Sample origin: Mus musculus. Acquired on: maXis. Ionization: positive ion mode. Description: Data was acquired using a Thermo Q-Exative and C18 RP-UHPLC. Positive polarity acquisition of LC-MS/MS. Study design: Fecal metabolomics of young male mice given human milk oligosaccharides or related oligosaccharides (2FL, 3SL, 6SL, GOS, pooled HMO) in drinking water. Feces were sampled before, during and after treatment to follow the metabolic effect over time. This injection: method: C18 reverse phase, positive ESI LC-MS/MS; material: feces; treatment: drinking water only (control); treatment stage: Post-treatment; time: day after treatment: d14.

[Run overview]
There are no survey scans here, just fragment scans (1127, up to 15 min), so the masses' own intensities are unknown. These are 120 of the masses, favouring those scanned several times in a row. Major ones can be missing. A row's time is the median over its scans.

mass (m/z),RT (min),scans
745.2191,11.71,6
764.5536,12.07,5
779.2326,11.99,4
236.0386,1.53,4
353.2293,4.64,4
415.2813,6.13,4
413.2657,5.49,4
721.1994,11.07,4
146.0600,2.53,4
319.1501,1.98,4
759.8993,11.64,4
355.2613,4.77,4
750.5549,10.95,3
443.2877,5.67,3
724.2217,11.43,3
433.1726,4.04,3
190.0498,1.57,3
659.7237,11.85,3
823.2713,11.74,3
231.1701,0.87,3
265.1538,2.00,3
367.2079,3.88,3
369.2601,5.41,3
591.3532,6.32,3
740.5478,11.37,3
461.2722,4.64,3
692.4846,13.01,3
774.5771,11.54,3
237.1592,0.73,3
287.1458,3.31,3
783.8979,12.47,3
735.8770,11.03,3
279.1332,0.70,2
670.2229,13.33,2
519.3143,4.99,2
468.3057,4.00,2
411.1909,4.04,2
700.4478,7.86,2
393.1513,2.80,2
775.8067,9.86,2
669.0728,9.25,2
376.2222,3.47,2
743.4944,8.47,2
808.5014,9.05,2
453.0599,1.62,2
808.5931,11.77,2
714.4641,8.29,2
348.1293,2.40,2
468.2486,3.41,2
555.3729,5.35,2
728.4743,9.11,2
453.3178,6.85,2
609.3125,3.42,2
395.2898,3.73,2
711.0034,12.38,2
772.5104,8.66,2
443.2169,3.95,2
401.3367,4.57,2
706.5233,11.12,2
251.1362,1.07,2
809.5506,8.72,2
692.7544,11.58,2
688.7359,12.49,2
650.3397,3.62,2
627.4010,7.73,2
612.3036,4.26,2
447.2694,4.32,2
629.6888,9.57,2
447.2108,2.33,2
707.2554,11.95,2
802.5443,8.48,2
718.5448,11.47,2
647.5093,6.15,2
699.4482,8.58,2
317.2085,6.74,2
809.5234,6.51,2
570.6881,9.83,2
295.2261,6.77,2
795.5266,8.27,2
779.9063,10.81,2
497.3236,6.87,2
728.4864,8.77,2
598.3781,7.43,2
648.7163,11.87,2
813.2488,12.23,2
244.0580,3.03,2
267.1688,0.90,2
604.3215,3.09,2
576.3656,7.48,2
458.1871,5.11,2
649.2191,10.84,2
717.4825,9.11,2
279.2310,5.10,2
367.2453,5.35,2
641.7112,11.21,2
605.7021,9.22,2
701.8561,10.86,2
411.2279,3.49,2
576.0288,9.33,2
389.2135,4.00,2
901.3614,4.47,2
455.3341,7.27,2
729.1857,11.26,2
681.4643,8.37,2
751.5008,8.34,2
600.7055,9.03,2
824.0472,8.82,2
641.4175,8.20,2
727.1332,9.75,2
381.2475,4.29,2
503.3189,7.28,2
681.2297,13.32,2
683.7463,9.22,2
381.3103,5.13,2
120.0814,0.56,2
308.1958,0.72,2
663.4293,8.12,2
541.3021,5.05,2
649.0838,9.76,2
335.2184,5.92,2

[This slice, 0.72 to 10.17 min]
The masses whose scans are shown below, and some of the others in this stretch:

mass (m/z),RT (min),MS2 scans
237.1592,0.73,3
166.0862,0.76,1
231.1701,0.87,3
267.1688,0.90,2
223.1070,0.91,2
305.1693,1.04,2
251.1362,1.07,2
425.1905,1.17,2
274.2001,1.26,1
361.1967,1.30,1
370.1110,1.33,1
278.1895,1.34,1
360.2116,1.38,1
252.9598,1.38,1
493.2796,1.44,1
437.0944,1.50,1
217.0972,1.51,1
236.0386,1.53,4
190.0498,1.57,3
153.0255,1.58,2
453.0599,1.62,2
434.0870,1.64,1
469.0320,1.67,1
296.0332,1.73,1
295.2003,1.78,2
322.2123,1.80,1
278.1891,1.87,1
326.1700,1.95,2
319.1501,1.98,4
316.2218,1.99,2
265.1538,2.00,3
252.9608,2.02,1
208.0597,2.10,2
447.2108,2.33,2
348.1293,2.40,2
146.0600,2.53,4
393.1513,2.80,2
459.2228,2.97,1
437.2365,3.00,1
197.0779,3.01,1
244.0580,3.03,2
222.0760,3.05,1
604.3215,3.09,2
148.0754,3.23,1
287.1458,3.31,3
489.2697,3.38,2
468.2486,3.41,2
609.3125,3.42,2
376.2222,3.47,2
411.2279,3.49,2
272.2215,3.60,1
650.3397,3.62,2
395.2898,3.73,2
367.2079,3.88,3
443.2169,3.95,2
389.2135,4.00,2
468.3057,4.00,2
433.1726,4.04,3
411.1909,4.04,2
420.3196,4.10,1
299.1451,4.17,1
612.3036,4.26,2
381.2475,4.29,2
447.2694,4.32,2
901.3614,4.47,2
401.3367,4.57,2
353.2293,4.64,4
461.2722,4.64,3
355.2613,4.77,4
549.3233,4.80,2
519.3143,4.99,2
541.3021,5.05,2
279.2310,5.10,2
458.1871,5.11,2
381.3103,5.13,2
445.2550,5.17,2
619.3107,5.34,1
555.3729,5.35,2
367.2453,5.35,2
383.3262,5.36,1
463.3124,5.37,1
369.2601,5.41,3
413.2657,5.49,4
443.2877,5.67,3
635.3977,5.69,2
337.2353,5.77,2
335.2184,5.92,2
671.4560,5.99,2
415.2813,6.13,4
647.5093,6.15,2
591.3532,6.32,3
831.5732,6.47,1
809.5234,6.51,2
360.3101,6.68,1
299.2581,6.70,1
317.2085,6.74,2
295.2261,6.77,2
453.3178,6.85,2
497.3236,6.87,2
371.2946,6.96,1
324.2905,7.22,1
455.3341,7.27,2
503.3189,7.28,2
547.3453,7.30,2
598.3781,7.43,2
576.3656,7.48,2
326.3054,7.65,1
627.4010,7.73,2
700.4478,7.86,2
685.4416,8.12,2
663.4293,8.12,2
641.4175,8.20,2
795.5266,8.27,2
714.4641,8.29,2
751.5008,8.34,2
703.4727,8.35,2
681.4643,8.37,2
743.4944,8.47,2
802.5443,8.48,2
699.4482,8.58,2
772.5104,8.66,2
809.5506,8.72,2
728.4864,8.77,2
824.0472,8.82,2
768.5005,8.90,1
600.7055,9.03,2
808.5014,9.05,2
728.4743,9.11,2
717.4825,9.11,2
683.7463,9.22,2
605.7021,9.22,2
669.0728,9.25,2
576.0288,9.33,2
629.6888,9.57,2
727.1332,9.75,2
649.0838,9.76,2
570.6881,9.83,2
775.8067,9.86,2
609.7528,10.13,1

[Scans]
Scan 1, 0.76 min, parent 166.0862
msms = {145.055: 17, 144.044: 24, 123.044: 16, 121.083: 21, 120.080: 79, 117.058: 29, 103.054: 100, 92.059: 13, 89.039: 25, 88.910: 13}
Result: The ion is C9H12NO2+.
Annotated peaks: 123.044 C7H7O2+ loss of C2H5N; 120.080 C8H10N+ loss of CH2O2; 103.054 C8H7+ loss of CH5NO2; 89.039 C7H5+ loss of C2H7NO2
Chance of each structure for C9H11NO2 [M+H]+: Phenylalanine, NC(Cc1ccccc1)C(=O)O 28%; something else 72%

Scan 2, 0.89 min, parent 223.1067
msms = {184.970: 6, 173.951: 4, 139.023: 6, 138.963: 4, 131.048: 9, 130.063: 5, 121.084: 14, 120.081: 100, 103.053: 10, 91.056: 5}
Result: Ion C11H15N2O3+, likely [M+H]+ of C11H14N2O3; structure open.
Annotated peaks: 131.048 C9H7O+ loss of C2H8N2O2; 120.081 C8H10N+ loss of C3H5NO3; 103.053 C8H7+ loss of C3H8N2O3
Chance of each structure for C11H14N2O3 [M+H]+: Glycyl-phenylalanine, NCC(=O)NC(Cc1ccccc1)C(=O)O 23%; 2-(methylcarbamoylamino)-3-phenylpropanoic acid, CNC(=O)NC(Cc1ccccc1)C(=O)O 5%; something else 72%

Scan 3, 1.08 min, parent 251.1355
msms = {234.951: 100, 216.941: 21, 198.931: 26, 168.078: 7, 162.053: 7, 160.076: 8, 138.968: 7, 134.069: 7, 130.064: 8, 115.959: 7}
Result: Best ion formula, uncertain: C11H20N2NaO3+. This ion alone may not settle the call. Some main peaks are unassigned, so the spectrum may be mixed.

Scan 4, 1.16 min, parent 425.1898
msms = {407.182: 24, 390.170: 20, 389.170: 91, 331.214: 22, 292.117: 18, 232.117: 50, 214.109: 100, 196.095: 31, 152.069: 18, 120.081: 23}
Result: Ion C20H29N2O8+, likely [M+H]+ of C20H28N2O8; structure open. A better scan would help confirm this.
Annotated peaks: 407.182 C20H27N2O7+ loss of H2O; 389.170 C20H25N2O6+ loss of 2 H2O; 292.117 C15H18NO5+ loss of C5H11NO3; 232.117 C10H18NO5+ loss of C10H11NO3; 214.109 C10H16NO4+; 196.095 C10H14NO3+; 120.081 C8H10N+
Chance of each structure for C20H28N2O8 [M+H]+: O=C(O)C(Cc1ccccc1)NC(=O)C1CCCN1CC(=O)C(O)C(O)C(O)CO (in silico) 16%; O=C(O)C(Cc1ccccc1)NC(=O)C1CCCN1CC1(O)OC(CO)C(O)C1O (in silico) 6%; something else 78%

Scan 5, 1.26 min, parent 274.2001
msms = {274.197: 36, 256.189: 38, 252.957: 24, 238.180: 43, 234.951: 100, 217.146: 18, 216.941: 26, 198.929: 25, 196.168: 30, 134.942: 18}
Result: Best ion formula, uncertain: C14H28NO4+. A better scan would help confirm this. Some main peaks are unassigned, so the spectrum may be mixed.

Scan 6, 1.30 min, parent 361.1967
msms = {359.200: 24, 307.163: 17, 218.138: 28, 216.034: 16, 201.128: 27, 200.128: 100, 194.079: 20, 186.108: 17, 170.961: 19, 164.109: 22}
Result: The ion is C16H29N2O7+. A better scan would help confirm this.

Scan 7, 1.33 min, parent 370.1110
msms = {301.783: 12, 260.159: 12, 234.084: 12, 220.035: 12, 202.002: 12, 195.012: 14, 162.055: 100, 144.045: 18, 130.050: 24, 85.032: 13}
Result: Best ion formula, uncertain: C16H20NO9+. A better scan would help confirm this.

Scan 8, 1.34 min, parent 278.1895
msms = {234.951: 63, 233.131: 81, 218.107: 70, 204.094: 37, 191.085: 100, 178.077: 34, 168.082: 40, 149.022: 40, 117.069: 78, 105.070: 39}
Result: The ion is C20H24N+.

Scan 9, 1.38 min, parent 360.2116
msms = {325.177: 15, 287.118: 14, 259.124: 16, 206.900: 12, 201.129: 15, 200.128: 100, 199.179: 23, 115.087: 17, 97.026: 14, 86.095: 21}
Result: By mass alone: 115.087 C5H11N2O+.

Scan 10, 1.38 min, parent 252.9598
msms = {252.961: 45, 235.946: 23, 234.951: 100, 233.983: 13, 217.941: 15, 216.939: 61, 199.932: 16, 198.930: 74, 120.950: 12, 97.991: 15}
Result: Likely inorganic or metal-containing ion. A better scan would help confirm this.

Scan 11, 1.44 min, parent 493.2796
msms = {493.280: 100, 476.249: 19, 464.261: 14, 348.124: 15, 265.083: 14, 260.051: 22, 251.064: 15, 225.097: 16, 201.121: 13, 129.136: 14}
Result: Best ion formula, uncertain: C28H37N4O4+. This spectrum alone may not be enough to confirm it.

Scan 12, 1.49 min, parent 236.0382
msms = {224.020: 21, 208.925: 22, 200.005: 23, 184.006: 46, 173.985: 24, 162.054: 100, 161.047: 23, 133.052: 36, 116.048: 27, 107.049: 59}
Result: Tentative formulas, best first: C11H10NO3S+ 0.29.

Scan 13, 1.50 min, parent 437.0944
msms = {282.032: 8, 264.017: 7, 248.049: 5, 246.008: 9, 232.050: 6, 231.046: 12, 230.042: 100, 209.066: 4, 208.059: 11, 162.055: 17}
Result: Best ion formula, uncertain: C20H18N2NaO8+.
Annotated peaks: 230.042 C10H9NNaO4+; 162.055 C9H8NO2+

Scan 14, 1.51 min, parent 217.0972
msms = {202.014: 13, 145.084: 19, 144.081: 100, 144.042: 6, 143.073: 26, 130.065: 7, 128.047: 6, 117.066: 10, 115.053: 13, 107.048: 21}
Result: Ion C12H13N2O2+, likely [M+H]+ of C12H12N2O2; structure open.
Annotated peaks: 144.081 C10H10N+ loss of C2H3NO2; 130.065 C9H8N+ loss of C3H5NO2; 117.066 C4H9N2O2+ loss of C8H4; 115.053 C9H7+ loss of C3H6N2O2; 107.048 C7H7O+ loss of C5H6N2O

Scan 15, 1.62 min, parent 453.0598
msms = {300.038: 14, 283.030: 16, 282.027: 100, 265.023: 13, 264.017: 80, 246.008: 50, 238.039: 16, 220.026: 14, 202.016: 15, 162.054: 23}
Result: Tentative formulas, best first: C18H17N2O10S+ 0.29.

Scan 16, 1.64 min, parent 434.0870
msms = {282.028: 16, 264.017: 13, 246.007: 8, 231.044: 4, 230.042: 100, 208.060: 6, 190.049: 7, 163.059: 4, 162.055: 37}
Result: Tentative formulas, best first: C15H20N3O10S+ 0.28.

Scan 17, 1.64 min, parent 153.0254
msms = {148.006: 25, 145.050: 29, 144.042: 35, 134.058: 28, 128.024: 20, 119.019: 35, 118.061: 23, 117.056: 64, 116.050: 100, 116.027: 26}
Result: No confident match or formula.

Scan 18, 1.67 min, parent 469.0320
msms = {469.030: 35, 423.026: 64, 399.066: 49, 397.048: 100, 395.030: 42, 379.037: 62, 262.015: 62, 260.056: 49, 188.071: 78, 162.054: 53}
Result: Losses from the precursor: CH2O2 to 423.026, C2H2O3 to 395.030.

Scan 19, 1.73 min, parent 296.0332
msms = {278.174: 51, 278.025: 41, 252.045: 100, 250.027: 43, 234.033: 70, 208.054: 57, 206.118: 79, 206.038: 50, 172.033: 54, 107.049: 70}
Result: Losses from the precursor: CH2O2 to 250.027.

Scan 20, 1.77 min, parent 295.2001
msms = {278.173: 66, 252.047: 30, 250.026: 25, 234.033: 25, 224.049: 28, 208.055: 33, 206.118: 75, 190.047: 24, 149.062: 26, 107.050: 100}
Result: Best ion formula, uncertain: C16H27N2O3+. Some main peaks are unassigned, so the spectrum may be mixed.

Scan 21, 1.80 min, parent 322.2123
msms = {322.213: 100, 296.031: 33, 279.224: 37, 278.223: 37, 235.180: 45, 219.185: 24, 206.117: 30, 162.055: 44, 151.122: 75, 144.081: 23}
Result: Best ion formula, uncertain: C17H28N3O3+.

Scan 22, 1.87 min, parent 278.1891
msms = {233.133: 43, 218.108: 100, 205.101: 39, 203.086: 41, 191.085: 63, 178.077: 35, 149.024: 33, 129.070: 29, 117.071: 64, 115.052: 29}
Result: The ion is C20H24N+. A better scan would help confirm this. Some main peaks are unassigned, so the spectrum may be mixed.

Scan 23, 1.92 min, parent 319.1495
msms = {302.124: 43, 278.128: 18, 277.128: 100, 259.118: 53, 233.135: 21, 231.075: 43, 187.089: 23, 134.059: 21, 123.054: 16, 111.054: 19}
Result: Best ion formula, uncertain: C14H19N6O3+. A better scan would help confirm this.
Annotated peaks: 302.124 C14H16N5O3+ loss of NH3; 277.128 C13H17N4O3+ loss of CH2N2; 259.118 C13H15N4O2+ loss of CH4N2O

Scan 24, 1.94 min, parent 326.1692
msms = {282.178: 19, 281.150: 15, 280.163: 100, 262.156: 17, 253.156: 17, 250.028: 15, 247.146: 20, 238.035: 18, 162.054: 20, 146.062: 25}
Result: Losses from the precursor: CO2 to 282.178, CH2O2 to 280.163. Tentative formulas, best first: C15H24N3O5+ 0.13.

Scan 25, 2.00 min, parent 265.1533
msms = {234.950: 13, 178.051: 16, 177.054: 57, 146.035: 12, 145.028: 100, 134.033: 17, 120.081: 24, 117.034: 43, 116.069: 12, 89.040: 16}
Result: [M+H]+ of C14H20N2O3; probably Feruloylputrescine, COc1cc(C=CC(=O)NCCCCN)ccc1O or a near isomer.
Annotated peaks: 177.054 C10H9O3+ loss of C4H12N2; 145.028 C9H5O2+; 120.081 C8H10N+ loss of C6H11NO3; 117.034 C8H5O+ loss of C6H16N2O2; 116.069 C5H10NO2+ loss of C9H11NO; 89.040 C7H5+ loss of C7H16N2O3
Chance of each structure for C14H20N2O3 [M+H]+: Feruloylputrescine, COc1cc(C=CC(=O)NCCCCN)ccc1O 47%; COc1ccc(C=CC(=O)NCCCCN)cc1O 22%; something else 31%

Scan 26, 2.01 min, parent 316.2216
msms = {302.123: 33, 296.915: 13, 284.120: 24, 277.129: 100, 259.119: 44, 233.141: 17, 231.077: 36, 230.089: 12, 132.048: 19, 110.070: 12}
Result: Unassigned.

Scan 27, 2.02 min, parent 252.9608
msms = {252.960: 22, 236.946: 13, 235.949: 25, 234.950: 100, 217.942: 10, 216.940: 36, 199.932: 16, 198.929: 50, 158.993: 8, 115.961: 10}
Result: Likely inorganic or metal-containing ion. A better scan would help confirm this.

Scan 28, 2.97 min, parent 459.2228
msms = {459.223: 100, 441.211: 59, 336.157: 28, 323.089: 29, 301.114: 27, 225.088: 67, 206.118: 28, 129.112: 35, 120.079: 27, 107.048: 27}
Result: Losses from the precursor: H2O to 441.211.

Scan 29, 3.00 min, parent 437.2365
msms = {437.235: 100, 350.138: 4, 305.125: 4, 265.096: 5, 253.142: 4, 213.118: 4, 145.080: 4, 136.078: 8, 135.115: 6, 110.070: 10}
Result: No confident match or formula.

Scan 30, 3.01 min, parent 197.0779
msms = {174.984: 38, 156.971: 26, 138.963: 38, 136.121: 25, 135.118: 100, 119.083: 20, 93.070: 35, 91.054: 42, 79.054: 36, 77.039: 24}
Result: No confident match or formula.

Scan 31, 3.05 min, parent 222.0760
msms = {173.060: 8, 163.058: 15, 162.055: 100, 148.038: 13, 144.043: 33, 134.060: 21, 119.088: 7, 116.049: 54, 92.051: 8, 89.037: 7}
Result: Ion C11H12NO4+, likely [M+H]+ of C11H11NO4; structure open. Likely class: Indoles and derivatives.
Annotated peaks: 162.055 C9H8NO2+ loss of C2H4O2; 144.043 C9H6NO+ loss of C2H6O3; 134.060 C8H8NO+ loss of C3H4O3; 116.049 C8H6N+ loss of C3H6O4; 92.051 C6H6N+ loss of C5H6O4
Chance of each structure for C11H11NO4 [M+H]+: 3,5-dihydroxy-3-(2-oxopropyl)-1H-indol-2-one, CC(=O)CC1(O)C(=O)Nc2ccc(O)cc21 22%; Methyl 5-hydroxyoxindole-3-acetate, COC(=O)CC1C(=O)Nc2ccc(O)cc21 16%; (7-hydroxy-2-oxo-3,4-dihydro-1H-quinolin-3-yl) acetate, CC(=O)OC1Cc2ccc(O)cc2NC1=O 3%; something else 59%

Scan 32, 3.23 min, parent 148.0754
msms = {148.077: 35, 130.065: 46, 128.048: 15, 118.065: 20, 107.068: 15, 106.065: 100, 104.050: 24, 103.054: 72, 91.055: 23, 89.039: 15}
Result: The ion is C9H10NO+.
Annotated peaks: 148.077 C9H10NO+ (precursor); 130.065 C9H8N+ loss of H2O; 118.065 C8H8N+ loss of CH2O; 106.065 C7H8N+ loss of C2H2O; 104.050 C7H6N+ loss of C2H4O; 103.054 C8H7+ loss of CH3NO; 91.055 C7H7+ loss of C2H3NO; 89.039 C7H5+ loss of C2H5NO

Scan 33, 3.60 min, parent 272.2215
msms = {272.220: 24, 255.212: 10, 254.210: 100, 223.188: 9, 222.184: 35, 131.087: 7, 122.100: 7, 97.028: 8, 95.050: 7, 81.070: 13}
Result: The ion is C15H30NO3+.
Annotated peaks: 272.220 C15H30NO3+ (precursor); 254.210 C15H28NO2+ loss of H2O; 222.184 C14H24NO+; 97.028 C5H5O2+; 95.050 C6H7O+; 81.070 C6H9+ loss of C9H21NO3

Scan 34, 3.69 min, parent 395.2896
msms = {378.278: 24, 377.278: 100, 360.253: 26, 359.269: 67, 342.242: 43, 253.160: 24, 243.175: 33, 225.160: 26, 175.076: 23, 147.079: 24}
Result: Ion C22H39N2O4+, likely [M+H]+ of C22H38N2O4; structure open.
Annotated peaks: 377.278 C22H37N2O3+ loss of H2O; 360.253 C22H34NO3+ loss of H2O + NH3; 359.269 C22H35N2O2+ loss of 2 H2O; 342.242 C22H32NO2+ loss of 2 H2O + NH3; 225.160 C12H21N2O2+ loss of C10H18O2; 175.076 C11H11O2+; 147.079 C10H11O+

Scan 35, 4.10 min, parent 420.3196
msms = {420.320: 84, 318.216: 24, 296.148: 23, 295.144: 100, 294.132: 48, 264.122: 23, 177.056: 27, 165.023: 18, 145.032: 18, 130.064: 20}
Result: No annotation.

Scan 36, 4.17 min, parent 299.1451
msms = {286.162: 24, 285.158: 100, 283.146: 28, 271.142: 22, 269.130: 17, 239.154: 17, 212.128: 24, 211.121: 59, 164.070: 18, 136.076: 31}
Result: No annotation.

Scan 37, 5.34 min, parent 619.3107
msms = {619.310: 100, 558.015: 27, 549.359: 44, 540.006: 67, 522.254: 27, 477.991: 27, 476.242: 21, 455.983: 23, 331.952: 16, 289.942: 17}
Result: Unassigned.

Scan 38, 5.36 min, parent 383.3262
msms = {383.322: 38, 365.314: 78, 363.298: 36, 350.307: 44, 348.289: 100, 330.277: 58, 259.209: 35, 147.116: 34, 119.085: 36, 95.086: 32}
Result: Ion C22H43N2O3+; neutral C22H42N2O3, RDBE 3; structure open.
Annotated peaks: 383.322 C22H43N2O3+ (precursor); 365.314 C22H41N2O2+ loss of H2O; 348.289 C22H38NO2+ loss of H2O + NH3; 330.277 C22H36NO+ loss of 2 H2O + NH3; 147.116 C11H15+; 119.085 C9H11+; 95.086 C7H11+

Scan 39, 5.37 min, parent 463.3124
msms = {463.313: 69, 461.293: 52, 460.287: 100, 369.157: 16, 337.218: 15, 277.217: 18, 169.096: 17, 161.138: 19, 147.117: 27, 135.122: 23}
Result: By mass alone: 147.117 C11H15+.

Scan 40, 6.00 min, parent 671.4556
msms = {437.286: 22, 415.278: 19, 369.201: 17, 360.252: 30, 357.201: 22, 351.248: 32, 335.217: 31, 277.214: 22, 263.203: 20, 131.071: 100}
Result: No confident match or formula.

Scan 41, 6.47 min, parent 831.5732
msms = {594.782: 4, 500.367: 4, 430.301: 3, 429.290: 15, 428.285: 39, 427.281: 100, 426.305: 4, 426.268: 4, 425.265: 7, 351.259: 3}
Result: The ion is C50H80NaO8+.

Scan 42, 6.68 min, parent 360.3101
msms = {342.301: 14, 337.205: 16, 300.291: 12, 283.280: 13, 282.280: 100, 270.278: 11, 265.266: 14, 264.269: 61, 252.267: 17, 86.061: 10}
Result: The ion is C20H42NO4+.
Annotated peaks: 342.301 C20H40NO3+ loss of H2O; 300.291 C18H38NO2+ loss of C2H4O2; 282.280 C18H36NO+ loss of C2H6O3; 270.278 C17H36NO+ loss of C3H6O3; 264.269 C18H34N+; 252.267 C17H34N+ loss of C3H8O4; 86.061 C4H8NO+

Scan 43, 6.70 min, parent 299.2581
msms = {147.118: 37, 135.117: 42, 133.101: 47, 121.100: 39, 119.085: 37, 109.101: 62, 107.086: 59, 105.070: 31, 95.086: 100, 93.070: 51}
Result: The ion is C18H35O3+.
Annotated peaks: 147.118 C11H15+; 135.117 C10H15+; 133.101 C10H13+; 121.100 C9H13+; 119.085 C9H11+; 109.101 C8H13+ loss of C10H22O3; 107.086 C8H11+; 105.070 C8H9+; 95.086 C7H11+; 93.070 C7H9+

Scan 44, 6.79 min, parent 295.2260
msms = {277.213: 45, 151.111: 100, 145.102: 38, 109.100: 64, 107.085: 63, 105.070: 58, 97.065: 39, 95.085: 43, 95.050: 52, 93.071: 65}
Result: The ion is C18H31O3+.
Annotated peaks: 151.111 C10H15O+ loss of C8H16O2; 145.102 C11H13+; 109.100 C8H13+ loss of C10H18O3; 107.085 C8H11+ loss of C10H20O3; 105.070 C8H9+ loss of C10H22O3; 97.065 C6H9O+ loss of C12H22O2; 95.085 C7H11+; 95.050 C6H7O+; 93.071 C7H9+

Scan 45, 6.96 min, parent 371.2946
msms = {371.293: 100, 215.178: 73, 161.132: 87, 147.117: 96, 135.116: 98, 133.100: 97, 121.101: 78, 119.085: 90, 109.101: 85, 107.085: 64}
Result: The ion is C25H39O2+.
Annotated peaks: 371.293 C25H39O2+ (precursor); 215.178 C16H23+ loss of C9H16O2; 161.132 C12H17+; 147.117 C11H15+; 135.116 C10H15+; 133.100 C10H13+; 121.101 C9H13+; 119.085 C9H11+; 109.101 C8H13+; 107.085 C8H11+

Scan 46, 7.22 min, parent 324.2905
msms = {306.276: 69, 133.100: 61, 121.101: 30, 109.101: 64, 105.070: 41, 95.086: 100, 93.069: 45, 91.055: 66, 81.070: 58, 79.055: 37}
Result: The ion is C20H38NO2+.
Annotated peaks: 121.101 C9H13+; 109.101 C8H13+; 105.070 C8H9+; 95.086 C7H11+; 93.069 C7H9+; 91.055 C7H7+; 81.070 C6H9+; 79.055 C6H7+

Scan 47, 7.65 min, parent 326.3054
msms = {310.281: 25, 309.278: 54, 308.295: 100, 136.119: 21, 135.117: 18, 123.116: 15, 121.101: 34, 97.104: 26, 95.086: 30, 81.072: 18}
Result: The ion is C20H40NO2+.
Annotated peaks: 309.278 C20H37O2+ loss of NH3; 308.295 C20H38NO+ loss of H2O; 135.117 C10H15+; 123.116 C9H15+; 121.101 C9H13+; 95.086 C7H11+

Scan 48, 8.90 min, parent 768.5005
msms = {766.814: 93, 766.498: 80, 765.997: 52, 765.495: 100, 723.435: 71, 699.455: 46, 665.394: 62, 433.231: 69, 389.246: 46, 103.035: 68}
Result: Not annotated.

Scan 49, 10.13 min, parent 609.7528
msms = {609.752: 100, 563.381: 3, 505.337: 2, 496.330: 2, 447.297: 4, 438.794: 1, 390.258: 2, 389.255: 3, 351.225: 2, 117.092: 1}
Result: By mass alone: 117.092 C6H13O2+.

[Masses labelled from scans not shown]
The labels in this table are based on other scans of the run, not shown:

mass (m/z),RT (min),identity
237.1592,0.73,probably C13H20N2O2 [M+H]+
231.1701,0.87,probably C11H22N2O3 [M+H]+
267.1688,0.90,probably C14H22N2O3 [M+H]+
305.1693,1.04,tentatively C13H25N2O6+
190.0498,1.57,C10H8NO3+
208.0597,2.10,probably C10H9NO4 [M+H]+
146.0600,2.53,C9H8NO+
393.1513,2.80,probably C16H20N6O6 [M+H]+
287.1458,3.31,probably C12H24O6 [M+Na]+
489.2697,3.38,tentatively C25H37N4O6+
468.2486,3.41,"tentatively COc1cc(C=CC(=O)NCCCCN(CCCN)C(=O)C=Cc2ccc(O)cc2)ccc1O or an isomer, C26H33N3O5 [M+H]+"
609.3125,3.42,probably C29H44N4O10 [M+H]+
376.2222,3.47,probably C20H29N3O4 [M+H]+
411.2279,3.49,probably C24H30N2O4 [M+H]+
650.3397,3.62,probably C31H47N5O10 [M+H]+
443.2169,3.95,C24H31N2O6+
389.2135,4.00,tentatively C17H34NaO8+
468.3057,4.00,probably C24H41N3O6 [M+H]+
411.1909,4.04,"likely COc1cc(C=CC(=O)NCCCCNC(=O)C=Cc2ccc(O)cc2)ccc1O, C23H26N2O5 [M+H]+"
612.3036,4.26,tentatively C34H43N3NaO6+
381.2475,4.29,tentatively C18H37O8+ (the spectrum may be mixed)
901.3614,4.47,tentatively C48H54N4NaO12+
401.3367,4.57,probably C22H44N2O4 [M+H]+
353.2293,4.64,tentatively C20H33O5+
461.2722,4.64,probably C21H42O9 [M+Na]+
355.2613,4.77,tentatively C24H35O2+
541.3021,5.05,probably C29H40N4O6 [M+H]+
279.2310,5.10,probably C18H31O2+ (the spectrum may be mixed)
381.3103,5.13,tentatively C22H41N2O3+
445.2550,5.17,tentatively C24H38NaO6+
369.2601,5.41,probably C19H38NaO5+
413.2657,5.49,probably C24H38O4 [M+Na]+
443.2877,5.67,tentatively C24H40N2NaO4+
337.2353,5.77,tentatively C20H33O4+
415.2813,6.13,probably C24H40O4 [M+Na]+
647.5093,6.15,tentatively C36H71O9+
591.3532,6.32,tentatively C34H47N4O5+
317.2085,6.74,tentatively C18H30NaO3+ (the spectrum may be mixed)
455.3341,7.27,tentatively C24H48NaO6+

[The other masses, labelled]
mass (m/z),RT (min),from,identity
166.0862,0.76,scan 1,C9H12NO2+
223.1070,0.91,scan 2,probably C11H14N2O3 [M+H]+
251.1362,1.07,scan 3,tentatively C11H20N2NaO3+ (the spectrum may be mixed)
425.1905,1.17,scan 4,probably C20H28N2O8 [M+H]+
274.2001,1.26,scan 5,tentatively C14H28NO4+ (the spectrum may be mixed)
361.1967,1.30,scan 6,probably C16H29N2O7+
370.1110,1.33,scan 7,tentatively C16H20NO9+
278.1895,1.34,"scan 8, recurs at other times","probably C20H24N+ (perhaps background, or a peak's tail)"
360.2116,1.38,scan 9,unknown
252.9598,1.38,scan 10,probably an inorganic or metal-containing ion
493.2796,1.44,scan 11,tentatively C28H37N4O4+
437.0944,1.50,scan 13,tentatively C20H18N2NaO8+
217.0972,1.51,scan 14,probably C12H12N2O2 [M+H]+
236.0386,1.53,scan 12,unknown
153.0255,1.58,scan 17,unknown
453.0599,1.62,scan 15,unknown
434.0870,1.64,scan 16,unknown
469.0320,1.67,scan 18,unknown
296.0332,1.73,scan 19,unknown
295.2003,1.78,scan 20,tentatively C16H27N2O3+ (the spectrum may be mixed)
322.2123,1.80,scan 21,tentatively C17H28N3O3+
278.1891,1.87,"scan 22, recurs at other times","probably C20H24N+ (the spectrum may be mixed) (perhaps background, or a peak's tail)"
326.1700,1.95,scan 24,unknown
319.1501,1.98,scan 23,tentatively C14H19N6O3+
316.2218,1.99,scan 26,unknown
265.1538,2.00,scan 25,"likely Feruloylputrescine or an isomer, C14H20N2O3 [M+H]+"
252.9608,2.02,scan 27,probably an inorganic or metal-containing ion
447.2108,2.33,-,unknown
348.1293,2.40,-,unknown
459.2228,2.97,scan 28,unknown
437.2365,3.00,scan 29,unknown
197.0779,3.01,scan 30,unknown
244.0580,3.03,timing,probably [M+Na]+ of the molecule that gives 222.0760 (C11H11NO4)
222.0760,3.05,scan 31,probably C11H11NO4 [M+H]+
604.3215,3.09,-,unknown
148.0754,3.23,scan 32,C9H10NO+
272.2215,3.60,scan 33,C15H30NO3+
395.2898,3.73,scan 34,probably C22H38N2O4 [M+H]+
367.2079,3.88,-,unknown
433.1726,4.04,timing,probably [M+Na]+ of the molecule that gives 411.1909 (C23H26N2O5)
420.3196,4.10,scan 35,unknown
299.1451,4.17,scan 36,unknown
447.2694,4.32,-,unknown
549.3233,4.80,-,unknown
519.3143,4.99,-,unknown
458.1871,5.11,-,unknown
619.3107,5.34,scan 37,unknown
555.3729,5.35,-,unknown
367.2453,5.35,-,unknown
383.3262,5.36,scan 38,C22H43N2O3+
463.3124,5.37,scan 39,unknown
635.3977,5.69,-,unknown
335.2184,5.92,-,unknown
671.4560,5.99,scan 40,unknown
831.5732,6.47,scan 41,C50H80NaO8+
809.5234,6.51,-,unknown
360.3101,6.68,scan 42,C20H42NO4+
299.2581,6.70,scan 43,C18H35O3+
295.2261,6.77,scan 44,C18H31O3+
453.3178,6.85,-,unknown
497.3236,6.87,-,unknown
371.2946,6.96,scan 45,C25H39O2+
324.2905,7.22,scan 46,C20H38NO2+
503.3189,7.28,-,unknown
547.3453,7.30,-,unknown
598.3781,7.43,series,"likely an ethoxylated polymer, in a series with steps of C2H4O"
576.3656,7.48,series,"likely an ethoxylated polymer, in a series with steps of C2H4O"
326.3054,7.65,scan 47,C20H40NO2+
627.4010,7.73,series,"likely an ethoxylated polymer, in a series with steps of C2H4O"
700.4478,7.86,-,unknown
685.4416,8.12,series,"likely an ethoxylated polymer, in a series with steps of C2H4O"
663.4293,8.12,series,"likely an ethoxylated polymer, in a series with steps of C2H4O"
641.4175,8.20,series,"likely an ethoxylated polymer, in a series with steps of C2H4O"
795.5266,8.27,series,"likely an ethoxylated polymer, in a series with steps of C2H4O"
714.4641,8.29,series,"likely an ethoxylated polymer, in a series with steps of C2H4O"
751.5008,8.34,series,"likely an ethoxylated polymer, in a series with steps of C2H4O"
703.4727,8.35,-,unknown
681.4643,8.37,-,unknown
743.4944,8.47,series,"likely an ethoxylated polymer, in a series with steps of C2H4O"
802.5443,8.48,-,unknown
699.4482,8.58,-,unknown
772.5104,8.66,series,"likely an ethoxylated polymer, in a series with steps of C2H4O"
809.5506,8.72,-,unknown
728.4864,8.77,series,"likely an ethoxylated polymer, in a series with steps of C2H4O"
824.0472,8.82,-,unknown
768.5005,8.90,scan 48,unknown
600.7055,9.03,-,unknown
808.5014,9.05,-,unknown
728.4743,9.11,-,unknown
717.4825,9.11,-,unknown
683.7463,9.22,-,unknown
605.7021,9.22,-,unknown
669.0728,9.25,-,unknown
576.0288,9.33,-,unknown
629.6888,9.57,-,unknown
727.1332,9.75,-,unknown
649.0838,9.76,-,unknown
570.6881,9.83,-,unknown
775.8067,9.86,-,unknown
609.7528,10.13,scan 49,unknown

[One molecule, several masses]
- At 3.05 min, 2 masses probably come from one molecule, C11H11NO4: 222.0760 [M+H]+ and 244.0580 [M+Na]+.
- At 4.04 min, 2 masses probably come from one molecule, likely COc1cc(C=CC(=O)NCCCCNC(=O)C=Cc2ccc(O)cc2)ccc1O (C23H26N2O5): 411.1909 [M+H]+ and 433.1726 [M+Na]+.